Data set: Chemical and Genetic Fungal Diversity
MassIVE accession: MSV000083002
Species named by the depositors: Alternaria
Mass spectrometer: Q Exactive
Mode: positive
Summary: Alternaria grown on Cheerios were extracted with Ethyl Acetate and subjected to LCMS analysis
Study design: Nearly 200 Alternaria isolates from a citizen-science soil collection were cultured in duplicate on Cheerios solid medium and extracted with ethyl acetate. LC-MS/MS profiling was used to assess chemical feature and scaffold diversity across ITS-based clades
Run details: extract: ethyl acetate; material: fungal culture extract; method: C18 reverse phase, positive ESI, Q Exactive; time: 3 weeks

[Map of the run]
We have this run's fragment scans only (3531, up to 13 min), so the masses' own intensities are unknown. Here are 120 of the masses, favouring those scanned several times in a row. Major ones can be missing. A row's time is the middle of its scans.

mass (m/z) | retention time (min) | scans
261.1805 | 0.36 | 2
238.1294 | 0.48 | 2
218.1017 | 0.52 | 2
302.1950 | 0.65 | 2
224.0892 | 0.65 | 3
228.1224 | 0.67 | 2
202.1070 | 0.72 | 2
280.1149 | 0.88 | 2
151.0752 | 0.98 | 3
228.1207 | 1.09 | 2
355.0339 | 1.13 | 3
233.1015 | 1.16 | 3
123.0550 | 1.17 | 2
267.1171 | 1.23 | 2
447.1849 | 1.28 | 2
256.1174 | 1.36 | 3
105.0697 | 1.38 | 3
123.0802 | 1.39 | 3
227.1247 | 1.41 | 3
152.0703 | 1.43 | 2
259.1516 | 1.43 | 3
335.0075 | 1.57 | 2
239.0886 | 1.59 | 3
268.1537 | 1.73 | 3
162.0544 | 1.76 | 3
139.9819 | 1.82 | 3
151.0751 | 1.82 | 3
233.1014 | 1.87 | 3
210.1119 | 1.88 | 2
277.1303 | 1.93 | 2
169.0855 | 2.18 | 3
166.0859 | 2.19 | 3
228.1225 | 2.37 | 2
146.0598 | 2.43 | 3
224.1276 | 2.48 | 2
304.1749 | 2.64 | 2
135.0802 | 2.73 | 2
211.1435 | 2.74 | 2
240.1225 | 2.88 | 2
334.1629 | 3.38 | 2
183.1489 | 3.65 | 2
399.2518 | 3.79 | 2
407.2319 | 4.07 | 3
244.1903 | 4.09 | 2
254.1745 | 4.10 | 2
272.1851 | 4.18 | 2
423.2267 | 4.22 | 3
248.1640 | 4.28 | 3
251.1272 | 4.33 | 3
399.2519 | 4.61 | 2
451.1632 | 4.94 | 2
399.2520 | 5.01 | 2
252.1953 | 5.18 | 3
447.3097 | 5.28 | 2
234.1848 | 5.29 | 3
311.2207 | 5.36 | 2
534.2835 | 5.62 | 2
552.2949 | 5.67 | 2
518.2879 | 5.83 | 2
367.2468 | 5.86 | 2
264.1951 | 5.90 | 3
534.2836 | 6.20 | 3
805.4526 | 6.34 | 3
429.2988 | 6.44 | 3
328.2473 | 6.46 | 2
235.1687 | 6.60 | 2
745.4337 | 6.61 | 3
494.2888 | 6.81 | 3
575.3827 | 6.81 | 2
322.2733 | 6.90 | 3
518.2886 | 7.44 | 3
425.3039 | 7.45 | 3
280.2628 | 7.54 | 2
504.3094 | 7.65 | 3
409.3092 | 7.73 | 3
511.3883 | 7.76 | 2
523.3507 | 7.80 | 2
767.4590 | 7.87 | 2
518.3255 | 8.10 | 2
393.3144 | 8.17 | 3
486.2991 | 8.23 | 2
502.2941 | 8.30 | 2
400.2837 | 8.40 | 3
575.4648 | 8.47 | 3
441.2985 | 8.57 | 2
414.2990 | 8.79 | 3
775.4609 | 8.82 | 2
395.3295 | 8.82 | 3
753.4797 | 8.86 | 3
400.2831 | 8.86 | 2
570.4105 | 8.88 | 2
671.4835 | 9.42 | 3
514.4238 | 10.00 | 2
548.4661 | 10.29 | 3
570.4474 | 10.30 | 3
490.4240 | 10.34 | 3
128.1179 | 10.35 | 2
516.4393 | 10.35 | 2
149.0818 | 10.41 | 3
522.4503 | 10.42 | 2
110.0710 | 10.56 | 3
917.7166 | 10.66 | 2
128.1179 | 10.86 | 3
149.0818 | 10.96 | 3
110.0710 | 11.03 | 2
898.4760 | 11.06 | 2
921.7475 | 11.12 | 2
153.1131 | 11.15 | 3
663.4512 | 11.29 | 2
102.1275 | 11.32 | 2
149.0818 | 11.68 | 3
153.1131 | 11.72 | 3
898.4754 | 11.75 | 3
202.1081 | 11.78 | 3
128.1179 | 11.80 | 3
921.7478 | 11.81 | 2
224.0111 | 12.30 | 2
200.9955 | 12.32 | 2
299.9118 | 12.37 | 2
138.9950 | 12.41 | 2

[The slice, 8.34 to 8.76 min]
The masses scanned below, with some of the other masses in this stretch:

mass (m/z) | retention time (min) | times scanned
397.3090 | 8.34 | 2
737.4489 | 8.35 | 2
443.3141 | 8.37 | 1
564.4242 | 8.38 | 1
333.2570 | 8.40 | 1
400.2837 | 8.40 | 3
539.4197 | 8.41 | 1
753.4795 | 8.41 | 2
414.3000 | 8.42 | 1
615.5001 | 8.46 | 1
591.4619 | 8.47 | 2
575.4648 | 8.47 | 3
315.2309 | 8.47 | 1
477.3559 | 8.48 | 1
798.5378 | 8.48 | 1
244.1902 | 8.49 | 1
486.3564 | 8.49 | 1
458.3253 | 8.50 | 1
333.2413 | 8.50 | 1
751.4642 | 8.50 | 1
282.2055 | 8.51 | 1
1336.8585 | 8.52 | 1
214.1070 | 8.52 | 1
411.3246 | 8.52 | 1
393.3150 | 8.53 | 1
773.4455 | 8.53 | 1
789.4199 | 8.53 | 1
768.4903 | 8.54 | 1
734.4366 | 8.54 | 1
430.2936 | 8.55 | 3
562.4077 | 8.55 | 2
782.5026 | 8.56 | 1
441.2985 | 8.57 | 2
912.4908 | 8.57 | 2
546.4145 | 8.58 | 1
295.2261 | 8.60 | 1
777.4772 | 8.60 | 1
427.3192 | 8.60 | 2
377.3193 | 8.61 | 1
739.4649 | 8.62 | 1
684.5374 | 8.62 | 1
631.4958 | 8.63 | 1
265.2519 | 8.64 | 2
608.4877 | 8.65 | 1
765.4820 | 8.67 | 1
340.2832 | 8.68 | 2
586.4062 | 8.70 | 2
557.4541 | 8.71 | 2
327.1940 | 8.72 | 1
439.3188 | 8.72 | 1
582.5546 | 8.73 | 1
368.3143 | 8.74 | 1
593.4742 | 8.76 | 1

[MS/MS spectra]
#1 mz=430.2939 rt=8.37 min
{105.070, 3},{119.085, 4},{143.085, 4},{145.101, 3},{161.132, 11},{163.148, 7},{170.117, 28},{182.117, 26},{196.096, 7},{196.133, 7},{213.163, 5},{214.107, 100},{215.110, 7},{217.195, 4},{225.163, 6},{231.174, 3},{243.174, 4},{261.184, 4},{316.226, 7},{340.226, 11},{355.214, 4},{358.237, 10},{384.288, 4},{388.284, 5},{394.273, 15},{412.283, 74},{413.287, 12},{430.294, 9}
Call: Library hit: CCC(C)c1c(O)c(C(=O)C2C3C(C)CC(C)CC3C=CC2C2(C)OC2C)c(O)n1C; C26H39NO4; [M+H]+.
Assigned peaks: 105.070 = C8H9+; 119.085 = C9H11+; 143.085 = C11H11+; 145.101 = C11H13+; 161.132 = C12H17+; 163.148 = C12H19+; 170.117 = C9H16NO2+ (piece *c1c(O)c(C(C)CC)n(C)c1O); 182.117 = C10H16NO2+; 196.096 = C10H14NO3+ (piece *C(=O)c1c(O)c(C(C)CC)n(C)c1O); 196.133 = C11H18NO2+; 213.163 = C16H21+; 214.107 = C10H16NO4+; 217.195 = C16H25+; 225.163 = C17H21+; 231.174 = C16H23O+; 243.174 = C17H23O+; 261.184 = C17H25O2+ (piece *C(=O)C1C2C(C)CC(C)CC2C=CC1C1(C)OC1C); 316.226 = C20H30NO2+; 340.226 = C22H30NO2+; 358.237 = C22H32NO3+ (piece *C1C=CC2CC(C)CC(C)C2C1C(=O)c1c(O)c(C(C)CC)n(C)c1O); 384.288 = C25H38NO2+; 388.284 = C24H38NO3+; 394.273 = C26H36NO2+; 412.283 = C26H38NO3+; 430.294 = C26H40NO4+ (precursor)

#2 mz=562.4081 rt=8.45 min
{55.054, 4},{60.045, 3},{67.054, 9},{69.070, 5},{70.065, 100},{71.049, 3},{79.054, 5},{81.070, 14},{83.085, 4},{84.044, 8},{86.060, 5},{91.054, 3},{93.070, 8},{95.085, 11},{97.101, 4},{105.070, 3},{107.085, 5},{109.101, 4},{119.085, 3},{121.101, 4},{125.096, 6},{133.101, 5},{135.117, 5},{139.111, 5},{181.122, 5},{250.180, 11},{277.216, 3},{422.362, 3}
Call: Candidate ion formulas, none certain: C33H56NO6+, score 0.90. Under C33H56NO6+: peaks explained: 250.180 C15H24NO2+, 181.122 C11H17O2+, 139.111 C9H15O+, 135.117 C10H15+, 133.101 C10H13+, 125.096 C8H13O+, 121.101 C9H13+, 109.101 C8H13+, 107.085 C8H11+, 95.085 C7H11+, 93.070 C7H9+, 81.070 C6H9+, 79.054 C6H7+, 69.070 C5H9+, 67.054 C5H7+, 55.054 C4H7+.

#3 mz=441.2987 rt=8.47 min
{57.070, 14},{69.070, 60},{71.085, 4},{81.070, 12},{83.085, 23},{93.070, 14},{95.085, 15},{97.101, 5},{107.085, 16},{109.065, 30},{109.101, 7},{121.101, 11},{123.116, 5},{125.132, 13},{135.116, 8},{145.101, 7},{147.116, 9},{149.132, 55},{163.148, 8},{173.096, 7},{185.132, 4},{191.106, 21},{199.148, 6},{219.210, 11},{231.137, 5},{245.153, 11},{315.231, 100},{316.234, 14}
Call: Best ion formula, uncertain: C28H41O4+.
Assigned peaks: 57.070 = C4H9+; 69.070 = C5H9+; 71.085 = C5H11+; 81.070 = C6H9+; 83.085 = C6H11+; 93.070 = C7H9+; 95.085 = C7H11+; 97.101 = C7H13+; 107.085 = C8H11+; 109.065 = C7H9O+; 109.101 = C8H13+; 121.101 = C9H13+; 123.116 = C9H15+; 125.132 = C9H17+; 135.116 = C10H15+; 145.101 = C11H13+; 147.116 = C11H15+; 149.132 = C11H17+; 163.148 = C12H19+; 173.096 = C12H13O+; 185.132 = C14H17+; 191.106 = C12H15O2+; 199.148 = C15H19+; 219.210 = C16H27+; 231.137 = C15H19O2+; 245.153 = C16H21O2+; 315.231 = C21H31O2+

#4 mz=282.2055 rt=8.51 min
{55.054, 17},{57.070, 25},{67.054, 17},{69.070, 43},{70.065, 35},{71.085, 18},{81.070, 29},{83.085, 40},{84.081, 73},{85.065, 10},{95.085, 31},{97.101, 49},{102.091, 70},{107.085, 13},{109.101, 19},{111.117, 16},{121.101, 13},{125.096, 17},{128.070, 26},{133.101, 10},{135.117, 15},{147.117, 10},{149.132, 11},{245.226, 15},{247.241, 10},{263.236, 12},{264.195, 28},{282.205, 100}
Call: [M+H]+ of C16H27NO3; a weak lead is CC=CCCCCC(=O)C(C)C(=O)N1CCCC1CO or something close to it. Class: Pyrrolidines.
Assigned peaks: 55.054 = C4H7+; 57.070 = C4H9+; 67.054 = C5H7+; 69.070 = C5H9+; 70.065 = C4H8N+; 71.085 = C5H11+; 81.070 = C6H9+; 83.085 = C6H11+; 84.081 = C5H10N+; 85.065 = C5H9O+; 95.085 = C7H11+; 97.101 = C7H13+; 102.091 = C5H12NO+; 107.085 = C8H11+; 109.101 = C8H13+; 111.117 = C8H15+; 121.101 = C9H13+; 125.096 = C8H13O+; 128.070 = C6H10NO2+; 133.101 = C10H13+; 135.117 = C10H15+; 147.117 = C11H15+; 149.132 = C11H17+; 264.195 = C16H26NO2+; 282.205 = C16H28NO3+ (precursor)
Structure candidates for C16H27NO3 [M+H]+, most likely first: CC=CCCCCC(=O)C(C)C(=O)N1CCCC1CO: 21%; something else: 79%

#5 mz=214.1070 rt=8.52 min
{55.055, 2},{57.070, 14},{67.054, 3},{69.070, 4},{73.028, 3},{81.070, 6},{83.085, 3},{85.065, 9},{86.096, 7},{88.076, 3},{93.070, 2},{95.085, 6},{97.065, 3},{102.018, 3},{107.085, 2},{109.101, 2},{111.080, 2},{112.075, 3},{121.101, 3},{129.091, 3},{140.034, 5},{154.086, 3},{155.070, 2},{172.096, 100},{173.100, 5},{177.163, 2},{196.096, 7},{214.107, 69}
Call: Ion formula C10H16NO4+; adduct and structure open.
Assigned peaks: 57.070 = C4H9+; 69.070 = C5H9+; 81.070 = C6H9+; 85.065 = C5H9O+; 86.096 = C5H12N+; 95.085 = C7H11+; 140.034 = C6H6NO3+; 172.096 = C8H14NO3+; 196.096 = C10H14NO3+; 214.107 = C10H16NO4+ (precursor)

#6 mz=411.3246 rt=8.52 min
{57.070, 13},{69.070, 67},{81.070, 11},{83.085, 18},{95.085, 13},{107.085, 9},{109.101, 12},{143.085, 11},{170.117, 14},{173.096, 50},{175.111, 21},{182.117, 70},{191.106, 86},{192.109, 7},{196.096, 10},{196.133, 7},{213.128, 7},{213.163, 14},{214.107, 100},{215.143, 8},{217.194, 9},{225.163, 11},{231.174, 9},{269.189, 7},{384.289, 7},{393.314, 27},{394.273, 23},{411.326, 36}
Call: Ion formula C28H43O2+; adduct and structure open.
Assigned peaks: 57.070 = C4H9+; 69.070 = C5H9+; 81.070 = C6H9+; 83.085 = C6H11+; 95.085 = C7H11+; 107.085 = C8H11+; 109.101 = C8H13+; 143.085 = C11H11+; 173.096 = C12H13O+; 175.111 = C12H15O+; 191.106 = C12H15O2+; 213.163 = C16H21+; 215.143 = C15H19O+; 217.194 = C16H25+; 225.163 = C17H21+; 231.174 = C16H23O+; 269.189 = C19H25O+; 393.314 = C28H41O+; 411.326 = C28H43O2+ (precursor)

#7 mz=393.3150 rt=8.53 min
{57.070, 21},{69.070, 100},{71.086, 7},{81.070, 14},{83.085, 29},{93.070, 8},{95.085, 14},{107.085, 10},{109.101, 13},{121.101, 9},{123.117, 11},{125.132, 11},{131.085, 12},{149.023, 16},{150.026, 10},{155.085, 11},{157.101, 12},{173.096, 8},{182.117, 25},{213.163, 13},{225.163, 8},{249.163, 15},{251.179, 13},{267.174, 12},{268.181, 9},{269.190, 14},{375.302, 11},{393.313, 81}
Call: Ion formula C28H41O+; adduct and structure open. Class: Steroids and steroid derivatives.
Assigned peaks: 57.070 = C4H9+; 69.070 = C5H9+; 71.086 = C5H11+; 81.070 = C6H9+; 83.085 = C6H11+; 93.070 = C7H9+; 95.085 = C7H11+; 107.085 = C8H11+; 109.101 = C8H13+; 121.101 = C9H13+; 123.117 = C9H15+; 125.132 = C9H17+; 131.085 = C10H11+; 155.085 = C12H11+; 157.101 = C12H13+; 173.096 = C12H13O+; 213.163 = C16H21+; 225.163 = C17H21+; 249.163 = C19H21+; 251.179 = C19H23+; 267.174 = C19H23O+; 269.190 = C19H25O+; 393.313 = C28H41O+ (precursor)

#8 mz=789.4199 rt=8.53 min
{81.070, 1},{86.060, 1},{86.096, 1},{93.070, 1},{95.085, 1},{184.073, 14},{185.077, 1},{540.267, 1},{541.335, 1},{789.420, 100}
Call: By mass alone: 86.096 C5H12N+, 86.060 C4H8NO+.

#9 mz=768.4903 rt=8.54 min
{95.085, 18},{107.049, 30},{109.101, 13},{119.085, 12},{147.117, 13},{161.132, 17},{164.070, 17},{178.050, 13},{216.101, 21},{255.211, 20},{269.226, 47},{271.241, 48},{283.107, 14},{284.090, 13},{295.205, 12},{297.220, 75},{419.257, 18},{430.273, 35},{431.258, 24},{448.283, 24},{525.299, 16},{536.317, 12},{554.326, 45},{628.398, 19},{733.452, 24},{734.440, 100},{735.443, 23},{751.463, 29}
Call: Precursor loses NH3 to 751.463, H2O + NH3 to 733.452. By mass alone: 161.132 C12H17+, 147.117 C11H15+, 119.085 C9H11+, 109.101 C8H13+, 107.049 C7H7O+, 95.085 C7H11+.

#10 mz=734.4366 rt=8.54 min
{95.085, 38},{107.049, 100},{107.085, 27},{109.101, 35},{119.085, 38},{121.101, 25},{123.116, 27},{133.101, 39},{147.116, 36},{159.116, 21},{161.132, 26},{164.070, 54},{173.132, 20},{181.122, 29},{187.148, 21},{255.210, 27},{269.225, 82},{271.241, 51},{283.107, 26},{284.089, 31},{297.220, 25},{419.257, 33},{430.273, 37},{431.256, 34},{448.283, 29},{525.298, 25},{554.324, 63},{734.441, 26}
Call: By mass alone: 173.132 C13H17+, 161.132 C12H17+, 159.116 C12H15+, 147.116 C11H15+, 133.101 C10H13+, 123.116 C9H15+, 121.101 C9H13+, 119.085 C9H11+, 109.101 C8H13+, 107.085 C8H11+, 107.049 C7H7O+, 95.085 C7H11+.

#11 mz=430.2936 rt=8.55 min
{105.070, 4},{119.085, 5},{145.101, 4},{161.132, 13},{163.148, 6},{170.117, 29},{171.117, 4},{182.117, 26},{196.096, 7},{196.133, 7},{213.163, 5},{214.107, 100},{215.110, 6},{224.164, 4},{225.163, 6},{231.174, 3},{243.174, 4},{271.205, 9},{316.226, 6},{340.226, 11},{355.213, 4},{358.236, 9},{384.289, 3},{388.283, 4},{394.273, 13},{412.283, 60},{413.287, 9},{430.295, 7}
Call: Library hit: CCC(C)c1c(O)c(C(=O)C2C3C(C)CC(C)CC3C=CC2C2(C)OC2C)c(O)n1C; C26H39NO4; [M+H]+. Isomers are not excluded.
Assigned peaks: 105.070 = C8H9+; 119.085 = C9H11+; 145.101 = C11H13+; 161.132 = C12H17+; 163.148 = C12H19+; 170.117 = C9H16NO2+ (piece *c1c(O)c(C(C)CC)n(C)c1O); 182.117 = C10H16NO2+; 196.096 = C10H14NO3+ (piece *C(=O)c1c(O)c(C(C)CC)n(C)c1O); 196.133 = C11H18NO2+; 213.163 = C16H21+; 214.107 = C10H16NO4+; 224.164 = C13H22NO2+; 225.163 = C17H21+; 231.174 = C16H23O+; 243.174 = C17H23O+; 316.226 = C20H30NO2+; 340.226 = C22H30NO2+; 358.236 = C22H32NO3+ (piece *C1C=CC2CC(C)CC(C)C2C1C(=O)c1c(O)c(C(C)CC)n(C)c1O); 384.289 = C25H38NO2+; 388.283 = C24H38NO3+; 394.273 = C26H36NO2+; 412.283 = C26H38NO3+; 430.295 = C26H40NO4+ (precursor)

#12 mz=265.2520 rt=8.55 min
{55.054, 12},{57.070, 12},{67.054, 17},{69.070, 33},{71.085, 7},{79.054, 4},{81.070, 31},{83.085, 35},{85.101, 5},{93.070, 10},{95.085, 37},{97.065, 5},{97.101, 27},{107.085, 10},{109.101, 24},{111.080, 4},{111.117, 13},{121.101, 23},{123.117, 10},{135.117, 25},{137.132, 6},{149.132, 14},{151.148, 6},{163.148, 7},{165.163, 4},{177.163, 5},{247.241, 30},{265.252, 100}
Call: Ion formula C18H33O+; adduct and structure open. Class: Fatty Acyls.
Assigned peaks: 55.054 = C4H7+; 57.070 = C4H9+; 67.054 = C5H7+; 69.070 = C5H9+; 71.085 = C5H11+; 79.054 = C6H7+; 81.070 = C6H9+; 83.085 = C6H11+; 85.101 = C6H13+; 93.070 = C7H9+; 95.085 = C7H11+; 97.065 = C6H9O+; 97.101 = C7H13+; 107.085 = C8H11+; 109.101 = C8H13+; 111.080 = C7H11O+; 111.117 = C8H15+; 121.101 = C9H13+; 123.117 = C9H15+; 135.117 = C10H15+; 137.132 = C10H17+; 149.132 = C11H17+; 151.148 = C11H19+; 163.148 = C12H19+; 165.163 = C12H21+; 177.163 = C13H21+; 247.241 = C18H31+; 265.252 = C18H33O+ (precursor)

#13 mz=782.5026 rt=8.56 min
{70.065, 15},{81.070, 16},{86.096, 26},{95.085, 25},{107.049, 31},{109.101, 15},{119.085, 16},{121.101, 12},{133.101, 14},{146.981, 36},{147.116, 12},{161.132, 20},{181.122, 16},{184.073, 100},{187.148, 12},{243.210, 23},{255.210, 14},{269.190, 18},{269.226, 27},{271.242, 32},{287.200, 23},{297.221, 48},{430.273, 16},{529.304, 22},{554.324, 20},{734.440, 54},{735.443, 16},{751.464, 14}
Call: By mass alone: 161.132 C12H17+, 147.116 C11H15+, 133.101 C10H13+, 121.101 C9H13+, 119.085 C9H11+, 109.101 C8H13+, 107.049 C7H7O+, 95.085 C7H11+, 86.096 C5H12N+, 81.070 C6H9+, 70.065 C4H8N+.

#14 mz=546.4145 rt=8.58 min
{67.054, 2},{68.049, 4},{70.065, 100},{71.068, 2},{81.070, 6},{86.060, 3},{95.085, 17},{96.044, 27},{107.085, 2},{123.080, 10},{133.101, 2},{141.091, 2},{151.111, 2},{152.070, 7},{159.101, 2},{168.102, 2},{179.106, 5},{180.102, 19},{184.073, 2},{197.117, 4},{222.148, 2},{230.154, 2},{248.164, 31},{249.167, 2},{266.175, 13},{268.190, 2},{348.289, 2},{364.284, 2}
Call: Best ion formula, uncertain: C33H56NO5+. Another ion of the same compound would help confirm this.
Assigned peaks: 68.049 = C4H6N+; 70.065 = C4H8N+; 81.070 = C6H9+; 95.085 = C7H11+; 96.044 = C5H6NO+; 123.080 = C8H11O+; 152.070 = C8H10NO2+; 179.106 = C11H15O2+; 180.102 = C10H14NO2+; 248.164 = C15H22NO2+; 266.175 = C15H24NO3+

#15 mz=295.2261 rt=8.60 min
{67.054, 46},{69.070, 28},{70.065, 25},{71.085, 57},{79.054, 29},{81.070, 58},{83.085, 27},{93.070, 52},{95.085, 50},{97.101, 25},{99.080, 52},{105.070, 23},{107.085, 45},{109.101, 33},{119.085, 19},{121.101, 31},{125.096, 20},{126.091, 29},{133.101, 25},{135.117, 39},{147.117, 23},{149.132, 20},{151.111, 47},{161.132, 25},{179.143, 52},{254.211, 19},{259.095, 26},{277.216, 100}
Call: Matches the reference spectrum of FA 18:3;O: C18H30O3, ion [M+H]+. Only the carbons, unsaturation and extra oxygens of the chain are known. Class: fatty acid.
Assigned peaks: 67.054 = C5H7+; 69.070 = C5H9+; 71.085 = C5H11+; 79.054 = C6H7+; 81.070 = C6H9+; 83.085 = C6H11+; 93.070 = C7H9+; 95.085 = C7H11+; 97.101 = C7H13+; 99.080 = C6H11O+; 105.070 = C8H9+; 107.085 = C8H11+; 109.101 = C8H13+; 119.085 = C9H11+; 121.101 = C9H13+; 125.096 = C8H13O+; 133.101 = C10H13+; 135.117 = C10H15+; 147.117 = C11H15+; 149.132 = C11H17+; 151.111 = C10H15O+; 161.132 = C12H17+; 179.143 = C12H19O+; 277.216 = C18H29O2+

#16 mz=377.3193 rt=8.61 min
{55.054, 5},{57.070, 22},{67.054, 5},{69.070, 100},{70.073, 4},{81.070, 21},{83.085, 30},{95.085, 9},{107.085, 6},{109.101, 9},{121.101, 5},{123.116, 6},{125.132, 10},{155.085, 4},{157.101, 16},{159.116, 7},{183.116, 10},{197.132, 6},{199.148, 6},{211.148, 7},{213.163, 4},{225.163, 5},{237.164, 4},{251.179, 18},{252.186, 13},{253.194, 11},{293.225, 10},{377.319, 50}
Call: Ion formula C28H41+; adduct and structure open. Class: Steroids and steroid derivatives.
Assigned peaks: 55.054 = C4H7+; 57.070 = C4H9+; 67.054 = C5H7+; 69.070 = C5H9+; 81.070 = C6H9+; 83.085 = C6H11+; 95.085 = C7H11+; 107.085 = C8H11+; 109.101 = C8H13+; 121.101 = C9H13+; 123.116 = C9H15+; 125.132 = C9H17+; 155.085 = C12H11+; 157.101 = C12H13+; 159.116 = C12H15+; 183.116 = C14H15+; 197.132 = C15H17+; 199.148 = C15H19+; 211.148 = C16H19+; 213.163 = C16H21+; 225.163 = C17H21+; 237.164 = C18H21+; 251.179 = C19H23+; 252.186 = C19H24+•; 253.194 = C19H25+; 293.225 = C22H29+; 377.319 = C28H41+ (precursor)

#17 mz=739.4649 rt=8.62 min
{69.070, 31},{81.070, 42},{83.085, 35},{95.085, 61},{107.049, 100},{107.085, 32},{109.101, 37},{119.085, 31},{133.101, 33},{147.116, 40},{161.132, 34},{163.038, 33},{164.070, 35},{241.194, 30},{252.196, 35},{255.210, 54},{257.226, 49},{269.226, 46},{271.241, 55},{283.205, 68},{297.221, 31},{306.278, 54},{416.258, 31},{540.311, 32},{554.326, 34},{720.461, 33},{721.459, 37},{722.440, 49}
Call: Best ion formula, uncertain: C39H73KO8P+. Another ion of the same compound would help confirm this.
Assigned peaks: 69.070 = C5H9+; 81.070 = C6H9+; 83.085 = C6H11+; 95.085 = C7H11+; 107.049 = C7H7O+; 107.085 = C8H11+; 109.101 = C8H13+; 119.085 = C9H11+; 133.101 = C10H13+; 147.116 = C11H15+; 161.132 = C12H17+; 163.038 = C9H7O3+; 241.194 = C18H25+; 255.210 = C19H27+; 257.226 = C19H29+; 269.226 = C20H29+; 271.241 = C20H31+; 283.205 = C20H27O+; 297.221 = C21H29O+

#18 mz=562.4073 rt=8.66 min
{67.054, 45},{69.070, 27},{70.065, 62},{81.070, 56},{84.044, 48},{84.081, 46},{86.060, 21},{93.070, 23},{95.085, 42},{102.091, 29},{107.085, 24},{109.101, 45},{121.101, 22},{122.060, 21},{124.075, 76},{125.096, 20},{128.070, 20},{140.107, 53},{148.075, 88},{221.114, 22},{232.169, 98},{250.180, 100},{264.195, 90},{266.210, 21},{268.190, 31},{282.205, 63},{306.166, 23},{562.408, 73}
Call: Candidate ion formulas, none certain: C33H56NO6+, score 0.41. By mass alone: 140.107 C8H14NO+, 128.070 C6H10NO2+, 125.096 C8H13O+, 124.075 C7H10NO+, 122.060 C7H8NO+, 121.101 C9H13+, 109.101 C8H13+, 107.085 C8H11+, 102.091 C5H12NO+, 95.085 C7H11+, 93.070 C7H9+, 86.060 C4H8NO+, 84.081 C5H10N+, 84.044 C4H6NO+, 81.070 C6H9+, 70.065 C4H8N+, 69.070 C5H9+, 67.054 C5H7+.

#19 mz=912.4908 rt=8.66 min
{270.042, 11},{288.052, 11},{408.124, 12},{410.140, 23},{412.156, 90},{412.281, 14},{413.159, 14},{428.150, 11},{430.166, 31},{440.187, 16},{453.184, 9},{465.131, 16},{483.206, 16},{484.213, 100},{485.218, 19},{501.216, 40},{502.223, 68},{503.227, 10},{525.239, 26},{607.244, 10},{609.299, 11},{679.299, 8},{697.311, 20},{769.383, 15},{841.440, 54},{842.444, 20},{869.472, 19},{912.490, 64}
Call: Not annotated.

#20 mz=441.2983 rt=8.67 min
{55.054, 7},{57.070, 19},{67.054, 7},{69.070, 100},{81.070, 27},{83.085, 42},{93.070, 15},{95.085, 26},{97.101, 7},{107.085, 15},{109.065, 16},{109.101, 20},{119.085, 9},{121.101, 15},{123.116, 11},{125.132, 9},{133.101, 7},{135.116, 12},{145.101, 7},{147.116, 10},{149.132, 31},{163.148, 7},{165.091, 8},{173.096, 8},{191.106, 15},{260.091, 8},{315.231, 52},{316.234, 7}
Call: Best ion formula, uncertain: C28H41O4+.
Assigned peaks: 55.054 = C4H7+; 57.070 = C4H9+; 67.054 = C5H7+; 69.070 = C5H9+; 81.070 = C6H9+; 83.085 = C6H11+; 93.070 = C7H9+; 95.085 = C7H11+; 97.101 = C7H13+; 107.085 = C8H11+; 109.065 = C7H9O+; 109.101 = C8H13+; 119.085 = C9H11+; 121.101 = C9H13+; 123.116 = C9H15+; 125.132 = C9H17+; 133.101 = C10H13+; 135.116 = C10H15+; 145.101 = C11H13+; 147.116 = C11H15+; 149.132 = C11H17+; 163.148 = C12H19+; 165.091 = C10H13O2+; 173.096 = C12H13O+; 191.106 = C12H15O2+; 315.231 = C21H31O2+

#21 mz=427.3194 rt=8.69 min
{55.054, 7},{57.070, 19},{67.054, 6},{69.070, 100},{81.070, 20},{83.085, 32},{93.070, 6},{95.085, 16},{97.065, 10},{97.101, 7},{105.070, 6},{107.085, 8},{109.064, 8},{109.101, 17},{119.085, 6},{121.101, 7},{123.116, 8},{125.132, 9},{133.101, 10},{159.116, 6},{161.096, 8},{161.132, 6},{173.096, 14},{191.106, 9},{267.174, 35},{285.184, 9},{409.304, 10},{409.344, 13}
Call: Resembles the [M+H]+ spectrum of Ergosterol peroxide (CC(C)C(C)C=CC(C)C1CCC2C1(C)CCC1C23C=CC2(CC(O)CCC12C)OO3, m/z 429.3363); the precursor differs by -H2. So [M+H]+ of C28H42O3. The formula is firmer than the structure.
Assigned peaks: 55.054 = C4H7+; 57.070 = C4H9+; 67.054 = C5H7+; 69.070 = C5H9+; 81.070 = C6H9+; 83.085 = C6H11+; 93.070 = C7H9+; 95.085 = C7H11+; 97.101 = C7H13+; 105.070 = C8H9+; 107.085 = C8H11+; 109.101 = C8H13+; 119.085 = C9H11+; 121.101 = C9H13+; 123.116 = C9H15+; 133.101 = C10H13+; 159.116 = C12H15+; 161.096 = C11H13O+; 161.132 = C12H17+; 173.096 = C12H13O+; 191.106 = C12H15O2+; 267.174 = C19H23O+

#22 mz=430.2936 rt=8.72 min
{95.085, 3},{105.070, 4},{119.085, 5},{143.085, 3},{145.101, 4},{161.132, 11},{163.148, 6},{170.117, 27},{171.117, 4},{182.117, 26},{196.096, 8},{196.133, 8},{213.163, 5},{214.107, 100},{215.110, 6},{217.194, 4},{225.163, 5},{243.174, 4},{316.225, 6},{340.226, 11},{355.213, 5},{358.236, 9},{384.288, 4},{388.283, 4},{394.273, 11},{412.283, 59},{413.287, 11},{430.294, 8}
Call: C26H39NO4, [M+H]+, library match (level 2). SMILES CCC(C)c1c(O)c(C(=O)C2C3C(C)CC(C)CC3C=CC2C2(C)OC2C)c(O)n1C.
Assigned peaks: 95.085 = C7H11+; 105.070 = C8H9+; 119.085 = C9H11+; 143.085 = C11H11+; 145.101 = C11H13+; 161.132 = C12H17+; 163.148 = C12H19+; 170.117 = C9H16NO2+ (piece *c1c(O)c(C(C)CC)n(C)c1O); 171.117 = C13H15+; 182.117 = C10H16NO2+; 196.096 = C10H14NO3+ (piece *C(=O)c1c(O)c(C(C)CC)n(C)c1O); 196.133 = C11H18NO2+; 213.163 = C16H21+; 214.107 = C10H16NO4+; 217.194 = C16H25+; 225.163 = C17H21+; 243.174 = C17H23O+; 316.225 = C20H30NO2+; 340.226 = C22H30NO2+; 358.236 = C22H32NO3+ (piece *C1C=CC2CC(C)CC(C)C2C1C(=O)c1c(O)c(C(C)CC)n(C)c1O); 384.288 = C25H38NO2+; 388.283 = C24H38NO3+; 394.273 = C26H36NO2+; 412.283 = C26H38NO3+; 430.294 = C26H40NO4+ (precursor)

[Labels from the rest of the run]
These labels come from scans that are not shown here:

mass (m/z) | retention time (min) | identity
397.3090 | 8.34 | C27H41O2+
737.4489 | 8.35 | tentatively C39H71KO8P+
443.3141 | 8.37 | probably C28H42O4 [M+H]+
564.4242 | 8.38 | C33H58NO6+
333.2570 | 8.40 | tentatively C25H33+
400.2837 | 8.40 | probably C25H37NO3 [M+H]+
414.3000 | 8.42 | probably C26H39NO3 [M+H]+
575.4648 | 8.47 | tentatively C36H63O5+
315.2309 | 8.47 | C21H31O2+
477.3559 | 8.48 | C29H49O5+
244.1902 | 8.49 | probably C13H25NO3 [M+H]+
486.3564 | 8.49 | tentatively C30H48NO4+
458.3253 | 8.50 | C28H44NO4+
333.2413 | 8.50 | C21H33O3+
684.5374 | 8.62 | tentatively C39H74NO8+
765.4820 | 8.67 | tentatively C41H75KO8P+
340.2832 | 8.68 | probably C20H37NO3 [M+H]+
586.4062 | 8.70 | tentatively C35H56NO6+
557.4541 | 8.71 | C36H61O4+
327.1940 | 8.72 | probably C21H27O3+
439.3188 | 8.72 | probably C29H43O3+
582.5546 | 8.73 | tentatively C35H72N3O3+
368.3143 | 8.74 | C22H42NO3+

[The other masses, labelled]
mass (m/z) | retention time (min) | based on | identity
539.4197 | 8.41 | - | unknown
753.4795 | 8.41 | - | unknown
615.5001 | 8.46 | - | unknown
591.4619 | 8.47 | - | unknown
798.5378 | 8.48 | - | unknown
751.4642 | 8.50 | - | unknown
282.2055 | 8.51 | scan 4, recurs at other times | tentatively CC=CCCCCC(=O)C(C)C(=O)N1CCCC1CO or an isomer, C16H27NO3 [M+H]+ (perhaps background, or a peak's tail)
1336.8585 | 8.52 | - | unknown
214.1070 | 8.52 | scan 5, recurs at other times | C10H16NO4+ (perhaps background, or a peak's tail)
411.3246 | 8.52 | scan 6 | C28H43O2+
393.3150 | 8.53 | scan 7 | C28H41O+
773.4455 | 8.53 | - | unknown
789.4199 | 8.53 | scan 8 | unknown
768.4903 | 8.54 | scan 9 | unknown
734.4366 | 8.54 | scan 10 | unknown
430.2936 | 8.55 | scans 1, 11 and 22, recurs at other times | putatively CCC(C)c1c(O)c(C(=O)C2C3C(C)CC(C)CC3C=CC2C2(C)OC2C)c(O)n1C, C26H39NO4 [M+H]+ (perhaps background, or a peak's tail)
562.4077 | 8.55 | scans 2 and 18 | unknown
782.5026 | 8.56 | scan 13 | unknown
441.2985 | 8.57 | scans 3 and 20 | tentatively C28H41O4+
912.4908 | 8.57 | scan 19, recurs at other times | unknown (perhaps background, or a peak's tail)
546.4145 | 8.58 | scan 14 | tentatively C33H56NO5+
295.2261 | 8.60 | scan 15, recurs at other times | putatively FA 18:3;O, C18H30O3 [M+H]+ (perhaps background, or a peak's tail)
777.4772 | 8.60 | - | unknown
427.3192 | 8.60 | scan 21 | probably C28H42O3 [M+H]+
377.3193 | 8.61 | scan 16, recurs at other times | C28H41+ (perhaps background, or a peak's tail)
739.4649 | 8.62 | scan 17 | tentatively C39H73KO8P+
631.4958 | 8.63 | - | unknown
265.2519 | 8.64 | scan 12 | C18H33O+
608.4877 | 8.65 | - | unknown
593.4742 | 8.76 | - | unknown